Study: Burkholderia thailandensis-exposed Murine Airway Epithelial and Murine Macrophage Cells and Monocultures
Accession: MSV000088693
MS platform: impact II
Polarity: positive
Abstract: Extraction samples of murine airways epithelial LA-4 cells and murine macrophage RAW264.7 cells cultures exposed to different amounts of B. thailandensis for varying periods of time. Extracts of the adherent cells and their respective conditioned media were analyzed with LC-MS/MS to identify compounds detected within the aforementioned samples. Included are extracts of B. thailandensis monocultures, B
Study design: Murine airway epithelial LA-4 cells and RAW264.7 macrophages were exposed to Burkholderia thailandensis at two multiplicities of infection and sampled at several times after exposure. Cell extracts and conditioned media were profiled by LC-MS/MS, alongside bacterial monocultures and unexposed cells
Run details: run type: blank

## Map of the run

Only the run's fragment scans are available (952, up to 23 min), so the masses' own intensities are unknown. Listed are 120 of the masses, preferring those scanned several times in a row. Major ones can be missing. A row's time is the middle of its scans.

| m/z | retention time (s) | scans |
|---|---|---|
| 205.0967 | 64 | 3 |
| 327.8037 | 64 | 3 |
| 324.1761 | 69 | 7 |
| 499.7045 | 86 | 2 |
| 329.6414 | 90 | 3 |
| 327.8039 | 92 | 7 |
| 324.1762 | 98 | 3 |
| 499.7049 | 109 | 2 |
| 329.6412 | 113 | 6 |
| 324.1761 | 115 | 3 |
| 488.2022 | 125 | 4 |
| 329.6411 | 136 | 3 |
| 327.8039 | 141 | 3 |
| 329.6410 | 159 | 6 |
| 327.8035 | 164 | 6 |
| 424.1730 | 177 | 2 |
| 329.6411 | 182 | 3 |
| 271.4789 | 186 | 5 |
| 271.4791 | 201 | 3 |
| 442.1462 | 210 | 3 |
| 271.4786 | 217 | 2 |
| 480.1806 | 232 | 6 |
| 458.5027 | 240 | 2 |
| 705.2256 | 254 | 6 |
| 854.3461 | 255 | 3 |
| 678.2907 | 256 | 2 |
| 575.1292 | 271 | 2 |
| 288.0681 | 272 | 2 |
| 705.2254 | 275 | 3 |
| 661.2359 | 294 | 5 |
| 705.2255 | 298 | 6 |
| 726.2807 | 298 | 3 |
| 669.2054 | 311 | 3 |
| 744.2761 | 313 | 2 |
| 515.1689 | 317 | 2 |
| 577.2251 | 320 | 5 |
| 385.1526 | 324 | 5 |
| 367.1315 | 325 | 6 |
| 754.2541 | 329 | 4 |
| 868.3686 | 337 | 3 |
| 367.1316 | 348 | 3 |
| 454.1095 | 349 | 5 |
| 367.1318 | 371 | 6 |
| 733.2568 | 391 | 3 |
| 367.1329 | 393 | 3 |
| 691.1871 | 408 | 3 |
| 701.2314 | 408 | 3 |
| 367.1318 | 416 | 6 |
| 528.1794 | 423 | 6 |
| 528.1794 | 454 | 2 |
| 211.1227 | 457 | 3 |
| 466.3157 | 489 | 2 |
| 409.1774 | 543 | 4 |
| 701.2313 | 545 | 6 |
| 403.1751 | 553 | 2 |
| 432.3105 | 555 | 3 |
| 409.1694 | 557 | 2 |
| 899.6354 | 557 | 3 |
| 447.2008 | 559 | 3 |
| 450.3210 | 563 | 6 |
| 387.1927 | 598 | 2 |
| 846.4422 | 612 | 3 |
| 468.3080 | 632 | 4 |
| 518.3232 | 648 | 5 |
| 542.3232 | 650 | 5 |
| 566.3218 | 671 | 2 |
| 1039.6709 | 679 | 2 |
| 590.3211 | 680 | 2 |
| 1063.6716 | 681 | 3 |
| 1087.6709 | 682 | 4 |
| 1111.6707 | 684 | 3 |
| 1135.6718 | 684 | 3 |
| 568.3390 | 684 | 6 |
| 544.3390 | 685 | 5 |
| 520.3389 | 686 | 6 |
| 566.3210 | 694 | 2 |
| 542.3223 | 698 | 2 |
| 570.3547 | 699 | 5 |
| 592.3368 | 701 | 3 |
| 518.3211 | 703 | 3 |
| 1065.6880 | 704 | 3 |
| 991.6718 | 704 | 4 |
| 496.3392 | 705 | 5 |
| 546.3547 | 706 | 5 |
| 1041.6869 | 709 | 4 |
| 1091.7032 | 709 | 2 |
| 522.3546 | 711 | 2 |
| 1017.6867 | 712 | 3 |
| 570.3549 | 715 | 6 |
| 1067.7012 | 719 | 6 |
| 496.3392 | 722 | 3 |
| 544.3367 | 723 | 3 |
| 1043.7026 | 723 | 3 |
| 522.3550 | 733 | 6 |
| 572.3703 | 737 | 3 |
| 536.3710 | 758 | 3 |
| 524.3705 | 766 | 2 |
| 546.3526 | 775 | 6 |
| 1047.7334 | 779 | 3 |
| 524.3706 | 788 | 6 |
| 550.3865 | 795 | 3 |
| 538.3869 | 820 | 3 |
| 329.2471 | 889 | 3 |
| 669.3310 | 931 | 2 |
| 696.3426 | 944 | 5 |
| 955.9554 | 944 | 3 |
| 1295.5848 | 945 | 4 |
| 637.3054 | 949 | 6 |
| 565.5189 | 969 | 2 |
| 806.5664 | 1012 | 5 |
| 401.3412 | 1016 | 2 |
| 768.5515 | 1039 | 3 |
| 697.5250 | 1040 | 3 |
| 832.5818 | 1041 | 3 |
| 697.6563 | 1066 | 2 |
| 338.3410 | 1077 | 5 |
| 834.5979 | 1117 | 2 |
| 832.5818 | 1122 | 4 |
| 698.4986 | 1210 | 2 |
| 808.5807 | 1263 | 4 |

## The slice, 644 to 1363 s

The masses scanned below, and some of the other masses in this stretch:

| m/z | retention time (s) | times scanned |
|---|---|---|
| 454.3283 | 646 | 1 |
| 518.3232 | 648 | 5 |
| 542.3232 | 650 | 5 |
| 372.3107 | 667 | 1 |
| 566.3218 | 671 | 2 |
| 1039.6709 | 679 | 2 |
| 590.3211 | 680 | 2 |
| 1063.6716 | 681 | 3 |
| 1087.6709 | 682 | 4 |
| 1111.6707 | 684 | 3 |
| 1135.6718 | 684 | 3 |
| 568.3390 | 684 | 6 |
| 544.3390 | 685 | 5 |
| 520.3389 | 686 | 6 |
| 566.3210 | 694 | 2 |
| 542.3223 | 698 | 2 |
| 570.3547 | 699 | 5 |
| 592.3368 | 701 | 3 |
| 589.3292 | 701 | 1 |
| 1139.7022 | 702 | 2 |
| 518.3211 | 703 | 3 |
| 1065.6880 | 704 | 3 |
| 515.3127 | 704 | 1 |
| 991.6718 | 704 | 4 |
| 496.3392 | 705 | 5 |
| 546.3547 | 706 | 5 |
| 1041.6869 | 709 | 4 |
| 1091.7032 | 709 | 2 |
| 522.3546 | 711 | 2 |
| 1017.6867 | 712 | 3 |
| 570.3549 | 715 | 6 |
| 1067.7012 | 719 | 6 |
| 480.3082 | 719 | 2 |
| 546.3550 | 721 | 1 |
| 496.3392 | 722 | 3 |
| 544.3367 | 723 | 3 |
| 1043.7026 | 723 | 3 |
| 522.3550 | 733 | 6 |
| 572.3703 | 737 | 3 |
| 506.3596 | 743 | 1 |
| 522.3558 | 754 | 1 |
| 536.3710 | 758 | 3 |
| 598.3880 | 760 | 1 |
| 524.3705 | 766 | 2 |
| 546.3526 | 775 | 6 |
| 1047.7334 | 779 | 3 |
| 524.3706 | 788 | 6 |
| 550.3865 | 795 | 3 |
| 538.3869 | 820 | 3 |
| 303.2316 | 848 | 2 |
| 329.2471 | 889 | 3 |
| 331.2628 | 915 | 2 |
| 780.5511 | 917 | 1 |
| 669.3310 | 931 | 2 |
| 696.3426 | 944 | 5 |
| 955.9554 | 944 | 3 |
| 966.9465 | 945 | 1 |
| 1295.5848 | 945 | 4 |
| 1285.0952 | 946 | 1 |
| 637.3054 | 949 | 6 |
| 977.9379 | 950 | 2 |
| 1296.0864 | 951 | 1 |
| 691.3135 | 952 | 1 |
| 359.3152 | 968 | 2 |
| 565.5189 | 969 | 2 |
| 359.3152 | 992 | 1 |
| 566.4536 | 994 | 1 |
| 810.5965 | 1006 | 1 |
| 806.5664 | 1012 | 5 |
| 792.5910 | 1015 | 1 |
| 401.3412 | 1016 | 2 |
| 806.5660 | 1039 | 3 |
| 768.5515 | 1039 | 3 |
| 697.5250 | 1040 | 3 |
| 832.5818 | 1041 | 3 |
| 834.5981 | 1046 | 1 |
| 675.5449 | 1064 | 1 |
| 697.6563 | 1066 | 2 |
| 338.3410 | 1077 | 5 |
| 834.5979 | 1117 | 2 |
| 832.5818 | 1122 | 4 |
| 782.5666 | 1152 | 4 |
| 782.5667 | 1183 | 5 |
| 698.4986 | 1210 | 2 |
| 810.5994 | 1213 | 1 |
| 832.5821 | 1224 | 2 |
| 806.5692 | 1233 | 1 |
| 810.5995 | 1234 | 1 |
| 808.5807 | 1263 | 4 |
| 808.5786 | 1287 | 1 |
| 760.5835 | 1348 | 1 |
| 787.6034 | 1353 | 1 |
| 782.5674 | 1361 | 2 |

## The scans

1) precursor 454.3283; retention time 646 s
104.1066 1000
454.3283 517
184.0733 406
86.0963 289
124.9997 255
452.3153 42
Probably LPC O-14:0, C22H48NO6P, as [M+H]+.
Annotated peaks: 86.0963 = C5H12N+ | 104.1066 = C5H14NO+ | 124.9997 = C2H6O4P+ | 184.0733 = C5H15NO4P+ | 454.3283 = C22H49NO6P+ (precursor)

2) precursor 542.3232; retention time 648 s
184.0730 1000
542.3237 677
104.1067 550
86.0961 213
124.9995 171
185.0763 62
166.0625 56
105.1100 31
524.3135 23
Lipid: LPC 20:5 (C28H48NO7P, [M+H]+).
Annotated peaks: 86.0961 = C5H12N+ | 104.1067 = C5H14NO+ | 124.9995 = C2H6O4P+ | 166.0625 = C5H13NO3P+ | 184.0730 = C5H15NO4P+ | 542.3237 = C28H49NO7P+ (precursor)

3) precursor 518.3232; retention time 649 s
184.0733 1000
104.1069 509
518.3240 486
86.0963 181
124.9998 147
Fragments are those of a lysophosphatidylcholine. Mass fits LPC 18:3, C26H48NO7P, as [M+H]+.
Annotated peaks: 86.0963 = C5H12N+ | 104.1069 = C5H14NO+ | 124.9998 = C2H6O4P+ | 184.0733 = C5H15NO4P+ | 518.3240 = C26H49NO7P+ (precursor)

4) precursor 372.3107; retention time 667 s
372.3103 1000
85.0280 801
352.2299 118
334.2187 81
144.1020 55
Composition C21H42NO4+; not identified further. Likely class: Fatty Acyls.
Annotated peaks: 85.0280 = C4H5O2+ | 144.1020 = C7H14NO2+ | 372.3103 = C21H42NO4+ (precursor)

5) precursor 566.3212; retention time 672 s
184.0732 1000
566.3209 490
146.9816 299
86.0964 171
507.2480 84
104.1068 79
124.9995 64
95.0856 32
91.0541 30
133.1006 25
Composition C28H50NNaO7P+; not identified further. Likely class: Glycerophospholipids.
Annotated peaks: 86.0964 = C5H12N+ | 104.1068 = C5H14NO+ | 146.9816 = C2H5NaO4P+ | 507.2480 = C25H41NaO7P+ (C3H9N lost) | 566.3209 = C28H50NNaO7P+ (precursor)

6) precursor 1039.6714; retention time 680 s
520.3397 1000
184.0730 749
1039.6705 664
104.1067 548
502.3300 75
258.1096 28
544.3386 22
Ion formula probably C52H101N2O14P2+. Likely class: Glycerophospholipids.
Annotated peaks: 104.1067 = C5H14NO+ | 184.0730 = C5H15NO4P+ | 502.3300 = C33H44NO3+ | 1039.6705 = C52H101N2O14P2+ (precursor)

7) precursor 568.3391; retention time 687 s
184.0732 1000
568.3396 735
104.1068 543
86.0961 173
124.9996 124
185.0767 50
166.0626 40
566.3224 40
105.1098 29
[M+H]+ of LPC 22:6, C30H50NO7P (rule-based lipid annotation).
Annotated peaks: 86.0961 = C5H12N+ | 104.1068 = C5H14NO+ | 124.9996 = C2H6O4P+ | 166.0626 = C5H13NO3P+ | 184.0732 = C5H15NO4P+ | 568.3396 = C30H51NO7P+ (precursor)

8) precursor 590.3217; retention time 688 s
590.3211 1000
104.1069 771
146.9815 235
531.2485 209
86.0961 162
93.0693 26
Appears at about the same time as scan 7, and together they fit one molecule, C30H50NO7P, as [M+H]+ there and [M+Na]+ here. A weak lead: LPC 22:6, C30H50NO7P, [M+Na]+.
Annotated peaks: 86.0961 = C5H12N+ | 104.1069 = C5H14NO+ | 146.9815 = C2H5NaO4P+ | 531.2485 = C27H41NaO7P+ (C3H9N lost) | 590.3211 = C30H50NNaO7P+ (precursor)

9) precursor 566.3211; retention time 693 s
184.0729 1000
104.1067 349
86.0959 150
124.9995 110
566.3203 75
A weak lead: PC 22:5, C30H50NO8P, [M+H-H2O]+.
Annotated peaks: 86.0959 = C5H12N+ | 104.1067 = C5H14NO+ | 124.9995 = C2H6O4P+ | 184.0729 = C5H15NO4P+ | 566.3203 = C30H49NO7P+ (precursor)

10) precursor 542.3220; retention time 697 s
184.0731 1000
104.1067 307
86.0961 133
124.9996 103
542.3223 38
Probably LPC 20:5, C28H48NO7P, as [M+H]+.
Annotated peaks: 86.0961 = C5H12N+ | 104.1067 = C5H14NO+ | 124.9996 = C2H6O4P+ | 184.0731 = C5H15NO4P+ | 542.3223 = C28H49NO7P+ (precursor)

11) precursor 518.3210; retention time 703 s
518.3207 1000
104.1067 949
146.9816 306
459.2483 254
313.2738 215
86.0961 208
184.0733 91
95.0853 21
C24H50NO7P, seen as [M+Na]+: LPC 16:0.
Annotated peaks: 86.0961 = C5H12N+ | 95.0853 = C7H11+ | 104.1067 = C5H14NO+ | 146.9816 = C2H5NaO4P+ | 313.2738 = C19H37O3+ | 459.2483 = C21H41NaO7P+ (C3H9N lost) | 518.3207 = C24H50NNaO7P+ (precursor)

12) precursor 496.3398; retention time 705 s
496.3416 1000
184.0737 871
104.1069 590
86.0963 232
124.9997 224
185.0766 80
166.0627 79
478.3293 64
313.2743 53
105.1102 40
Appears at about the same time as scan 11, and the two masses fit one molecule, C24H50NO7P, as [M+Na]+ there and [M+H]+ here. Fragments are those of a lysophosphatidylcholine. Mass fits LPC 16:0, C24H50NO7P, as [M+H]+.
Annotated peaks: 86.0963 = C5H12N+ | 104.1069 = C5H14NO+ | 124.9997 = C2H6O4P+ | 166.0627 = C5H13NO3P+ | 184.0737 = C5H15NO4P+ | 478.3293 = C24H49NO6P+ (H2O lost) | 496.3416 = C24H51NO7P+ (precursor)

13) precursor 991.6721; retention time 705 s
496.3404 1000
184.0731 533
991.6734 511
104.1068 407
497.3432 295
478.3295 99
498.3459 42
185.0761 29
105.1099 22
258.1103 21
Comes out with scan 11, and the two masses fit one molecule, C24H50NO7P, as [M+Na]+ there and [2M+H]+ here. So this ion is probably C48H101N2O14P2+.
Annotated peaks: 104.1068 = C5H14NO+ | 184.0731 = C5H15NO4P+ | 496.3404 = C31H46NO4+ | 991.6734 = C48H101N2O14P2+ (precursor)

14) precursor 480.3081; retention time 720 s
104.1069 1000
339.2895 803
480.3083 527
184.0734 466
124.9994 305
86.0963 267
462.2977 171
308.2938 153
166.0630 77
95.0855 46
Composition C23H47NO7P+; not identified further. Likely class: Glycerophospholipids.
Annotated peaks: 86.0963 = C5H12N+ | 95.0855 = C7H11+ | 104.1069 = C5H14NO+ | 124.9994 = C2H6O4P+ | 166.0630 = C5H13NO3P+ | 184.0734 = C5H15NO4P+ | 308.2938 = C20H38NO+ (C3H9O6P lost) | 339.2895 = C21H39O3+ (C2H8NO4P lost) | 462.2977 = C23H45NO6P+ (H2O lost) | 480.3083 = C23H47NO7P+ (precursor)

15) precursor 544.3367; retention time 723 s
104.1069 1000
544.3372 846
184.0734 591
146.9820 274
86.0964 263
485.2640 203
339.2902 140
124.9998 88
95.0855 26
Ion formula probably C26H52NNaO7P+. Likely class: Glycerophospholipids.
Annotated peaks: 86.0964 = C5H12N+ | 104.1069 = C5H14NO+ | 146.9820 = C2H5NaO4P+ | 485.2640 = C23H43NaO7P+ (C3H9N lost) | 544.3372 = C26H52NNaO7P+ (precursor)

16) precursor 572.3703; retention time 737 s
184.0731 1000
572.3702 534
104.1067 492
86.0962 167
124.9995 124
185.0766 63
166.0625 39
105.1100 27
Fragments are those of a lysophosphatidylcholine. Mass fits LPC 22:4, C30H54NO7P, as [M+H]+.
Annotated peaks: 86.0962 = C5H12N+ | 104.1067 = C5H14NO+ | 124.9995 = C2H6O4P+ | 184.0731 = C5H15NO4P+ | 572.3702 = C30H55NO7P+ (precursor)

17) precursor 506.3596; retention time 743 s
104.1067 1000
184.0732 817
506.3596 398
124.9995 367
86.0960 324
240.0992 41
A weak lead: LPC O-18:2, C26H52NO6P, [M+H]+.
Annotated peaks: 86.0960 = C5H12N+ | 104.1067 = C5H14NO+ | 124.9995 = C2H6O4P+ | 184.0732 = C5H15NO4P+ | 240.0992 = C8H19NO5P+ | 506.3596 = C26H53NO6P+ (precursor)

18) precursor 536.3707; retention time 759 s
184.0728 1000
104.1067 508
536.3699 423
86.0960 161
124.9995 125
Lipid: LPC 19:1 (C27H54NO7P, [M+H]+).
Annotated peaks: 86.0960 = C5H12N+ | 104.1067 = C5H14NO+ | 124.9995 = C2H6O4P+ | 184.0728 = C5H15NO4P+ | 536.3699 = C27H55NO7P+ (precursor)

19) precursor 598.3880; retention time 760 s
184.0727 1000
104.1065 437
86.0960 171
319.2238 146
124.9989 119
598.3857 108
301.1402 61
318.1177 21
Fragments are those of a lysophosphatidylcholine. Mass fits LPC 24:5, C32H56NO7P, as [M+H]+.
Annotated peaks: 86.0960 = C5H12N+ | 104.1065 = C5H14NO+ | 124.9989 = C2H6O4P+ | 184.0727 = C5H15NO4P+ | 301.1402 = C11H26O7P+ | 598.3857 = C32H57NO7P+ (precursor)

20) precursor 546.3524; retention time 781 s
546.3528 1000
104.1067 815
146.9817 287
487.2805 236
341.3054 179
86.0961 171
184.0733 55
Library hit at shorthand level: LPC 18:0 | C26H54NO7P | [M+Na]+.
Annotated peaks: 86.0961 = C5H12N+ | 104.1067 = C5H14NO+ | 146.9817 = C2H5NaO4P+ | 546.3528 = C26H54NNaO7P+ (precursor)

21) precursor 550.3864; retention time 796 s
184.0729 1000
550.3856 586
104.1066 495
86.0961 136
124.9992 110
Lipid: LPC 20:1 (C28H56NO7P, [M+H]+).
Annotated peaks: 86.0961 = C5H12N+ | 104.1066 = C5H14NO+ | 124.9992 = C2H6O4P+ | 184.0729 = C5H15NO4P+ | 550.3856 = C28H57NO7P+ (precursor)

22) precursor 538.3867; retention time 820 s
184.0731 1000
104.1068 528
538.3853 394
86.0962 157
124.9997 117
Level 3: LPC 19:0 | C27H56NO7P | [M+H]+.
Annotated peaks: 86.0962 = C5H12N+ | 104.1068 = C5H14NO+ | 124.9997 = C2H6O4P+ | 184.0731 = C5H15NO4P+ | 538.3853 = C27H57NO7P+ (precursor)

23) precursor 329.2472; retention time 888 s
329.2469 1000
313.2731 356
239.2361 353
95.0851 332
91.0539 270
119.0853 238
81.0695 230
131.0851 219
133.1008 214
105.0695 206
Composition C22H33O2+; not identified further.
Annotated peaks: 81.0695 = C6H9+ | 91.0539 = C7H7+ | 95.0851 = C7H11+ | 105.0695 = C8H9+ | 119.0853 = C9H11+ | 131.0851 = C10H11+ (C12H22O2 lost) | 133.1008 = C10H13+ (C12H20O2 lost) | 329.2469 = C22H33O2+ (precursor)

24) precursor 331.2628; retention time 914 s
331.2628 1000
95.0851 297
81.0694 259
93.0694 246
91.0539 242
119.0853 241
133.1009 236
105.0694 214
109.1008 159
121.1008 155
A weak lead: FA 22:4;O, C22H36O3, [M+H-H2O]+.
Annotated peaks: 81.0694 = C6H9+ | 91.0539 = C7H7+ | 93.0694 = C7H9+ | 95.0851 = C7H11+ | 105.0694 = C8H9+ | 109.1008 = C8H13+ | 119.0853 = C9H11+ | 121.1008 = C9H13+ | 133.1009 = C10H13+ (C12H22O2 lost) | 331.2628 = C22H35O2+ (precursor)

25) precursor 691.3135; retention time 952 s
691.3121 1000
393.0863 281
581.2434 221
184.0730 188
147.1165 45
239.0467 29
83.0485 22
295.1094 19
Ranked ion formulas (unconfirmed): C30H52NaO16+, score 0.29. Low-mass fragments fit 147.1165 C11H15+, 83.0485 C5H7O+.

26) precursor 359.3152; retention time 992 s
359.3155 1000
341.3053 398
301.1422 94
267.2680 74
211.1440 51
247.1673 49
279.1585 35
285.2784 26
Composition C21H43O4+; not identified further.

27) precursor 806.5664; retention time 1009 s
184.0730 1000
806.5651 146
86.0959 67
Ion C46H81NO8P+, likely [M+H]+ of C46H80NO8P; structure open. Likely class: Glycerophospholipids.
Annotated peaks: 86.0959 = C5H12N+ | 184.0730 = C5H15NO4P+ | 806.5651 = C46H81NO8P+ (precursor)

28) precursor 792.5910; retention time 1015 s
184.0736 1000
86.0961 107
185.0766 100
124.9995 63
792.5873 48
Probably PC O-38:6, C46H82NO7P, as [M+H]+.
Annotated peaks: 86.0961 = C5H12N+ | 124.9995 = C2H6O4P+ | 184.0736 = C5H15NO4P+ | 792.5873 = C46H83NO7P+ (precursor)

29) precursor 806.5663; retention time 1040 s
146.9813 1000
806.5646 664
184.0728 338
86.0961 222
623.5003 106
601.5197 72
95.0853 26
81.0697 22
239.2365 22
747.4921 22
Ion formula probably C44H82NNaO8P+. Likely class: Glycerophospholipids.
Annotated peaks: 86.0961 = C5H12N+ | 146.9813 = C2H5NaO4P+ | 806.5646 = C44H82NNaO8P+ (precursor)

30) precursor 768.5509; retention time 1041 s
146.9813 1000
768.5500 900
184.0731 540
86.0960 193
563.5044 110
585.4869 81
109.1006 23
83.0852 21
Ion C41H80NNaO8P+, likely [M+Na]+ of C41H80NO8P; structure open. Likely class: Glycerophospholipids.
Annotated peaks: 86.0960 = C5H12N+ | 146.9813 = C2H5NaO4P+ | 563.5044 = C39H65NO+• | 585.4869 = C38H65O4+ | 768.5500 = C41H80NNaO8P+ (precursor)

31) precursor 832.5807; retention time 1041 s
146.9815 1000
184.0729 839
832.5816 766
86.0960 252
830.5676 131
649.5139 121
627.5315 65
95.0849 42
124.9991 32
Probably PC 38:4, C46H84NO8P, as [M+Na]+. Another ion of the same compound would help confirm this.
Annotated peaks: 86.0960 = C5H12N+ | 95.0849 = C7H11+ | 146.9815 = C2H5NaO4P+ | 832.5816 = C46H84NNaO8P+ (precursor)

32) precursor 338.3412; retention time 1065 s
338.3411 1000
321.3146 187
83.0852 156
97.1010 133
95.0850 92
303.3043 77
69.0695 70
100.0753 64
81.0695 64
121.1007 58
Composition C22H44NO+; not identified further. Likely class: Fatty Acyls.
Annotated peaks: 69.0695 = C5H9+ | 81.0695 = C6H9+ | 83.0852 = C6H11+ | 95.0850 = C7H11+ | 97.1010 = C7H13+ | 100.0753 = C5H10NO+ | 121.1007 = C9H13+ | 303.3043 = C22H39+ (H2O + NH3 lost) | 321.3146 = C22H41O+ (NH3 lost) | 338.3411 = C22H44NO+ (precursor)

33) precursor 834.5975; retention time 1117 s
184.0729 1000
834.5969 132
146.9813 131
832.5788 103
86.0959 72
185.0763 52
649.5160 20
Lipid PC 40:6 (C48H84NO8P, [M+H]+); chains and positions are not fixed.
Annotated peaks: 86.0959 = C5H12N+ | 184.0729 = C5H15NO4P+ | 834.5969 = C48H85NO8P+ (precursor)

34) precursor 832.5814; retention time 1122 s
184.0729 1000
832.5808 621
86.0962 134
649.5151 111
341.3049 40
Level 3: PC 40:7 | C48H82NO8P | [M+H]+.
Annotated peaks: 86.0962 = C5H12N+ | 184.0729 = C5H15NO4P+ | 649.5151 = C36H74O7P+ (C12H9NO lost) | 832.5808 = C48H83NO8P+ (precursor)

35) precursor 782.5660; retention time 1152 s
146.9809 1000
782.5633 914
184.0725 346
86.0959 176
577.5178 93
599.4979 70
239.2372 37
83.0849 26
Probably PC 34:1, C42H82NO8P, as [M+Na]+.
Annotated peaks: 86.0959 = C5H12N+ | 146.9809 = C2H5NaO4P+ | 577.5178 = C37H69O4+ | 599.4979 = C37H68NaO4+ (C5H14NO4P lost) | 782.5633 = C42H82NNaO8P+ (precursor)

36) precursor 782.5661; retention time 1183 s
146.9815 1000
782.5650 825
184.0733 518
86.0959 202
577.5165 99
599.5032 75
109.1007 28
Ion C42H82NNaO8P+, likely [M+Na]+ of C42H82NO8P; structure open. Likely class: Glycerophospholipids.
Annotated peaks: 86.0959 = C5H12N+ | 146.9815 = C2H5NaO4P+ | 599.5032 = C39H67O4+ | 782.5650 = C42H82NNaO8P+ (precursor)

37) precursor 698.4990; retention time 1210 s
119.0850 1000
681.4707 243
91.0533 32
Ion C42H68NO7+, likely [M+NH4]+ of C42H64O7; structure open.
Annotated peaks: 119.0850 = C9H11+ | 681.4707 = C42H65O7+ (NH3 lost)
Possible structures for C42H64O7 [M+NH4]+ (probability): CCCCCCCCCCCCCCCCCC(=O)OCC(O)C1OC(c2ccc(C)c(C)c2)OC2COC(c3ccc(C)c(C)c3)OC21: 33% | not listed: 67%

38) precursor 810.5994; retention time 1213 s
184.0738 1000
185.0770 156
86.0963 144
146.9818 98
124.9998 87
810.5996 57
Ion C46H85NO8P+, likely [M+H]+ of C46H84NO8P; structure open. Likely class: Glycerophospholipids.
Annotated peaks: 86.0963 = C5H12N+ | 124.9998 = C2H6O4P+ | 184.0738 = C5H15NO4P+ | 810.5996 = C46H85NO8P+ (precursor)

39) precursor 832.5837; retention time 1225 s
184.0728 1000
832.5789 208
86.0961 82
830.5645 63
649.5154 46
Ion C48H83NO8P+, likely [M+H]+ of C48H82NO8P; structure open. Likely class: Glycerophospholipids.
Annotated peaks: 86.0961 = C5H12N+ | 184.0728 = C5H15NO4P+ | 649.5154 = C36H74O7P+ (C12H9NO lost) | 832.5789 = C48H83NO8P+ (precursor)

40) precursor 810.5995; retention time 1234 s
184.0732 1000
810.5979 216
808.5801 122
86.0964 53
Ion C46H85NO8P+, likely [M+H]+ of C46H84NO8P; structure open. Likely class: Glycerophospholipids.
Annotated peaks: 86.0964 = C5H12N+ | 184.0732 = C5H15NO4P+ | 810.5979 = C46H85NO8P+ (precursor)

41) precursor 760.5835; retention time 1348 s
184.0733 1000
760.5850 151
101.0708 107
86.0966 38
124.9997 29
Ion C42H83NO8P+, likely [M+H]+ of C42H82NO8P; structure open. Likely class: Glycerophospholipids.
Annotated peaks: 184.0733 = C5H15NO4P+ | 760.5850 = C42H83NO8P+ (precursor)

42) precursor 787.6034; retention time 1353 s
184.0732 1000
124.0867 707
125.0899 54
Ion formula probably C44H85NO8P+. The selected precursor is its M+1 isotope peak.

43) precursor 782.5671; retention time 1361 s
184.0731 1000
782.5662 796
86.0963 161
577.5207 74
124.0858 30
Probably PC 36:4, C44H80NO8P, as [M+H]+.
Annotated peaks: 86.0963 = C5H12N+ | 184.0731 = C5H15NO4P+ | 782.5662 = C44H81NO8P+ (precursor)

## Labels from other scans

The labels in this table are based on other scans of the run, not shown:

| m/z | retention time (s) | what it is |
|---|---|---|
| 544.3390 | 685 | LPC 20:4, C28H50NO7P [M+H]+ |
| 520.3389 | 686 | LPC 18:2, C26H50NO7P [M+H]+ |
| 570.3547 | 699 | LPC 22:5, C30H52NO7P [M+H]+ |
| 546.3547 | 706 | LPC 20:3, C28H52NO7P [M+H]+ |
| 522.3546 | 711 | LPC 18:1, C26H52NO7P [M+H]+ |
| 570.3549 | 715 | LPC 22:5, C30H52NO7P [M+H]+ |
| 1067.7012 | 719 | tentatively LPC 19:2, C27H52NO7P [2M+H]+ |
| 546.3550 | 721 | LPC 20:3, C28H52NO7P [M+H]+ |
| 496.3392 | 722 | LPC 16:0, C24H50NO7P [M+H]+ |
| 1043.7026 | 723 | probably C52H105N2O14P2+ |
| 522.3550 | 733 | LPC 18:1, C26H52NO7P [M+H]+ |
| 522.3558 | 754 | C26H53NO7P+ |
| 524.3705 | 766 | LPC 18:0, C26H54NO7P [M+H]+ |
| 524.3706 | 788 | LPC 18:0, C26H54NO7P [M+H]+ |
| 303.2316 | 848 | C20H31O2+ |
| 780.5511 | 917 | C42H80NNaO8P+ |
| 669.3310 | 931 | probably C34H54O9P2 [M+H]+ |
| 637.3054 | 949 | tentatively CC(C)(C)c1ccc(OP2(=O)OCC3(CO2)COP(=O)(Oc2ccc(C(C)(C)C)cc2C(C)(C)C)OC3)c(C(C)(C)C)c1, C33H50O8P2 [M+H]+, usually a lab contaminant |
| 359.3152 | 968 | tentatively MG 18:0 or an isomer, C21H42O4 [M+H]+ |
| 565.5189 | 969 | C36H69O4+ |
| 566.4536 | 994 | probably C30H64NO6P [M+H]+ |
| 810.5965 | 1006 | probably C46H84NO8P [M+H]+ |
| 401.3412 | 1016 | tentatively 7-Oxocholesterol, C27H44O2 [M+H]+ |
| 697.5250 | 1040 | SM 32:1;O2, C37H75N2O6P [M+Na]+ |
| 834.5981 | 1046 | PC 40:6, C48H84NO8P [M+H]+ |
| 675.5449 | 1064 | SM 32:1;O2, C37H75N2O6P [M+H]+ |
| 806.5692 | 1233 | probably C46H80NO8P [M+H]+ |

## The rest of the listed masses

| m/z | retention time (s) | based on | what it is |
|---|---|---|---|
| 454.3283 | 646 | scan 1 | likely LPC O-14:0, C22H48NO6P [M+H]+ |
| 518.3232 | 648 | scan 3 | LPC 18:3, C26H48NO7P [M+H]+ |
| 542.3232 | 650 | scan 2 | LPC 20:5, C28H48NO7P [M+H]+ |
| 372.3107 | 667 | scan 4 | C21H42NO4+ |
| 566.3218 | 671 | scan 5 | C28H50NNaO7P+ |
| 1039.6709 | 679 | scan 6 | tentatively C52H101N2O14P2+ |
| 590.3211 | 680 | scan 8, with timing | probably [M+Na]+ of the molecule that gives 568.3390 (LPC 22:6) |
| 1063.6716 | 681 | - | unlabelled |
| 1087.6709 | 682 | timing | probably [2M+H]+ of the molecule that gives 544.3390 (LPC 20:4) |
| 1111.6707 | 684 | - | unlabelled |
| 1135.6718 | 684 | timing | probably [2M+H]+ of the molecule that gives 568.3390 (LPC 22:6) |
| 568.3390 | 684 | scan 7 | LPC 22:6, C30H50NO7P [M+H]+ |
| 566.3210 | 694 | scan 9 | tentatively PC 22:5, C30H50NO8P [M+H-H2O]+ |
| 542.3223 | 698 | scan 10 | likely LPC 20:5, C28H48NO7P [M+H]+ |
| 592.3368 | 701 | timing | probably [M+Na]+ of the molecule that gives 570.3547 (LPC 22:5) |
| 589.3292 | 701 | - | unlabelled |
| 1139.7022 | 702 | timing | probably [2M+H]+ of the molecule that gives 570.3547 (LPC 22:5) |
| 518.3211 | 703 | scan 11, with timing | probably [M+Na]+ of the molecule that gives 496.3392 (LPC 16:0) |
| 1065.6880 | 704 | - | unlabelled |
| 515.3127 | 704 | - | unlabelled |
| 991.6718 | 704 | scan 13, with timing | probably [2M+H]+ of the molecule that gives 496.3392 (LPC 16:0) |
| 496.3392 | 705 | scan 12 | LPC 16:0, C24H50NO7P [M+H]+ |
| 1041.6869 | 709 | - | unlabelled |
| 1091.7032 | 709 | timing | probably [2M+H]+ of the molecule that gives 546.3547 (LPC 20:3) |
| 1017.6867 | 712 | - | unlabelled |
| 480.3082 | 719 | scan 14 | C23H47NO7P+ |
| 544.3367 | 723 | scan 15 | tentatively C26H52NNaO7P+ |
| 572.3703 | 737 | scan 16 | LPC 22:4, C30H54NO7P [M+H]+ |
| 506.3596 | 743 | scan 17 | tentatively LPC O-18:2, C26H52NO6P [M+H]+ |
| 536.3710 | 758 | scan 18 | LPC 19:1, C27H54NO7P [M+H]+ |
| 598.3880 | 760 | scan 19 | LPC 24:5, C32H56NO7P [M+H]+ |
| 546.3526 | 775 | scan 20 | putatively LPC 18:0, C26H54NO7P [M+Na]+ |
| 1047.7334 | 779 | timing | probably [2M+H]+ of the molecule that gives 546.3526 (putatively LPC 18:0) |
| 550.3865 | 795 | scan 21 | LPC 20:1, C28H56NO7P [M+H]+ |
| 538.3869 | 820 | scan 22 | LPC 19:0, C27H56NO7P [M+H]+ |
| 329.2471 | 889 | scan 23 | C22H33O2+ |
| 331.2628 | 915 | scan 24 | tentatively FA 22:4;O, C22H36O3 [M+H-H2O]+ |
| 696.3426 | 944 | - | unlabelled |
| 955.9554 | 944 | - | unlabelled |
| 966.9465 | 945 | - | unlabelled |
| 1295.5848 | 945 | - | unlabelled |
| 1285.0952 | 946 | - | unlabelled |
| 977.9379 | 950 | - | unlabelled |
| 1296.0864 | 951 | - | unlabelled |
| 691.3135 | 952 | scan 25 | unlabelled |
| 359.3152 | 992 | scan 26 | probably C21H43O4+ |
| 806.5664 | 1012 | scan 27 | probably C46H80NO8P [M+H]+ |
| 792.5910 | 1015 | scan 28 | likely PC O-38:6, C46H82NO7P [M+H]+ |
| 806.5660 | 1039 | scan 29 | tentatively C44H82NNaO8P+ |
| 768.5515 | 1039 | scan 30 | probably C41H80NO8P [M+Na]+ |
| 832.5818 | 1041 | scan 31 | likely PC 38:4, C46H84NO8P [M+Na]+ |
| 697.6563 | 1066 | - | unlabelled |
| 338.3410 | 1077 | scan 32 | C22H44NO+ |
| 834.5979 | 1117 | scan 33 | PC 40:6, C48H84NO8P [M+H]+ |
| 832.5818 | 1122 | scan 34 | PC 40:7, C48H82NO8P [M+H]+ |
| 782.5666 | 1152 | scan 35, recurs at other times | likely PC 34:1, C42H82NO8P [M+Na]+ (perhaps background, or a peak's tail) |
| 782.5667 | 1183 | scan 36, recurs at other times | probably C42H82NO8P [M+Na]+ (perhaps background, or a peak's tail) |
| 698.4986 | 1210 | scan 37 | probably C42H64O7 [M+NH4]+ |
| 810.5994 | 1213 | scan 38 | probably C46H84NO8P [M+H]+ |
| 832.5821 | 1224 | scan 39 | probably C48H82NO8P [M+H]+ |
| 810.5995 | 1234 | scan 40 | probably C46H84NO8P [M+H]+ |
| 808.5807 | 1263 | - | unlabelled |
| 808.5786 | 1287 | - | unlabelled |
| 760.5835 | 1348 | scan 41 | probably C42H82NO8P [M+H]+ |
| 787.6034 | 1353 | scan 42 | perhaps an isotope peak of C44H85NO8P+ |
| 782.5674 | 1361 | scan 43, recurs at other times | likely PC 36:4, C44H80NO8P [M+H]+ (perhaps background, or a peak's tail) |

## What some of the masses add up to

- At 684 s, 3 masses probably come from one molecule, LPC 22:6 (C30H50NO7P): 568.3390 [M+H]+, 590.3211 [M+Na]+ and 1135.6718 [2M+H]+.
- At 685 s, 2 masses probably come from one molecule, LPC 20:4 (C28H50NO7P): 544.3390 [M+H]+ and 1087.6709 [2M+H]+.
- At 699 s, 3 masses probably come from one molecule, LPC 22:5 (C30H52NO7P): 570.3547 [M+H]+, 592.3368 [M+Na]+ and 1139.7022 [2M+H]+.
- At 705 s, 3 masses probably come from one molecule, LPC 16:0 (C24H50NO7P): 496.3392 [M+H]+, 518.3211 [M+Na]+ and 991.6718 [2M+H]+.
- At 706 s, 2 masses probably come from one molecule, LPC 20:3 (C28H52NO7P): 546.3547 [M+H]+ and 1091.7032 [2M+H]+.
- At 775 s, 2 masses probably come from one molecule, putatively LPC 18:0 (C26H54NO7P): 546.3526 [M+Na]+ and 1047.7334 [2M+H]+.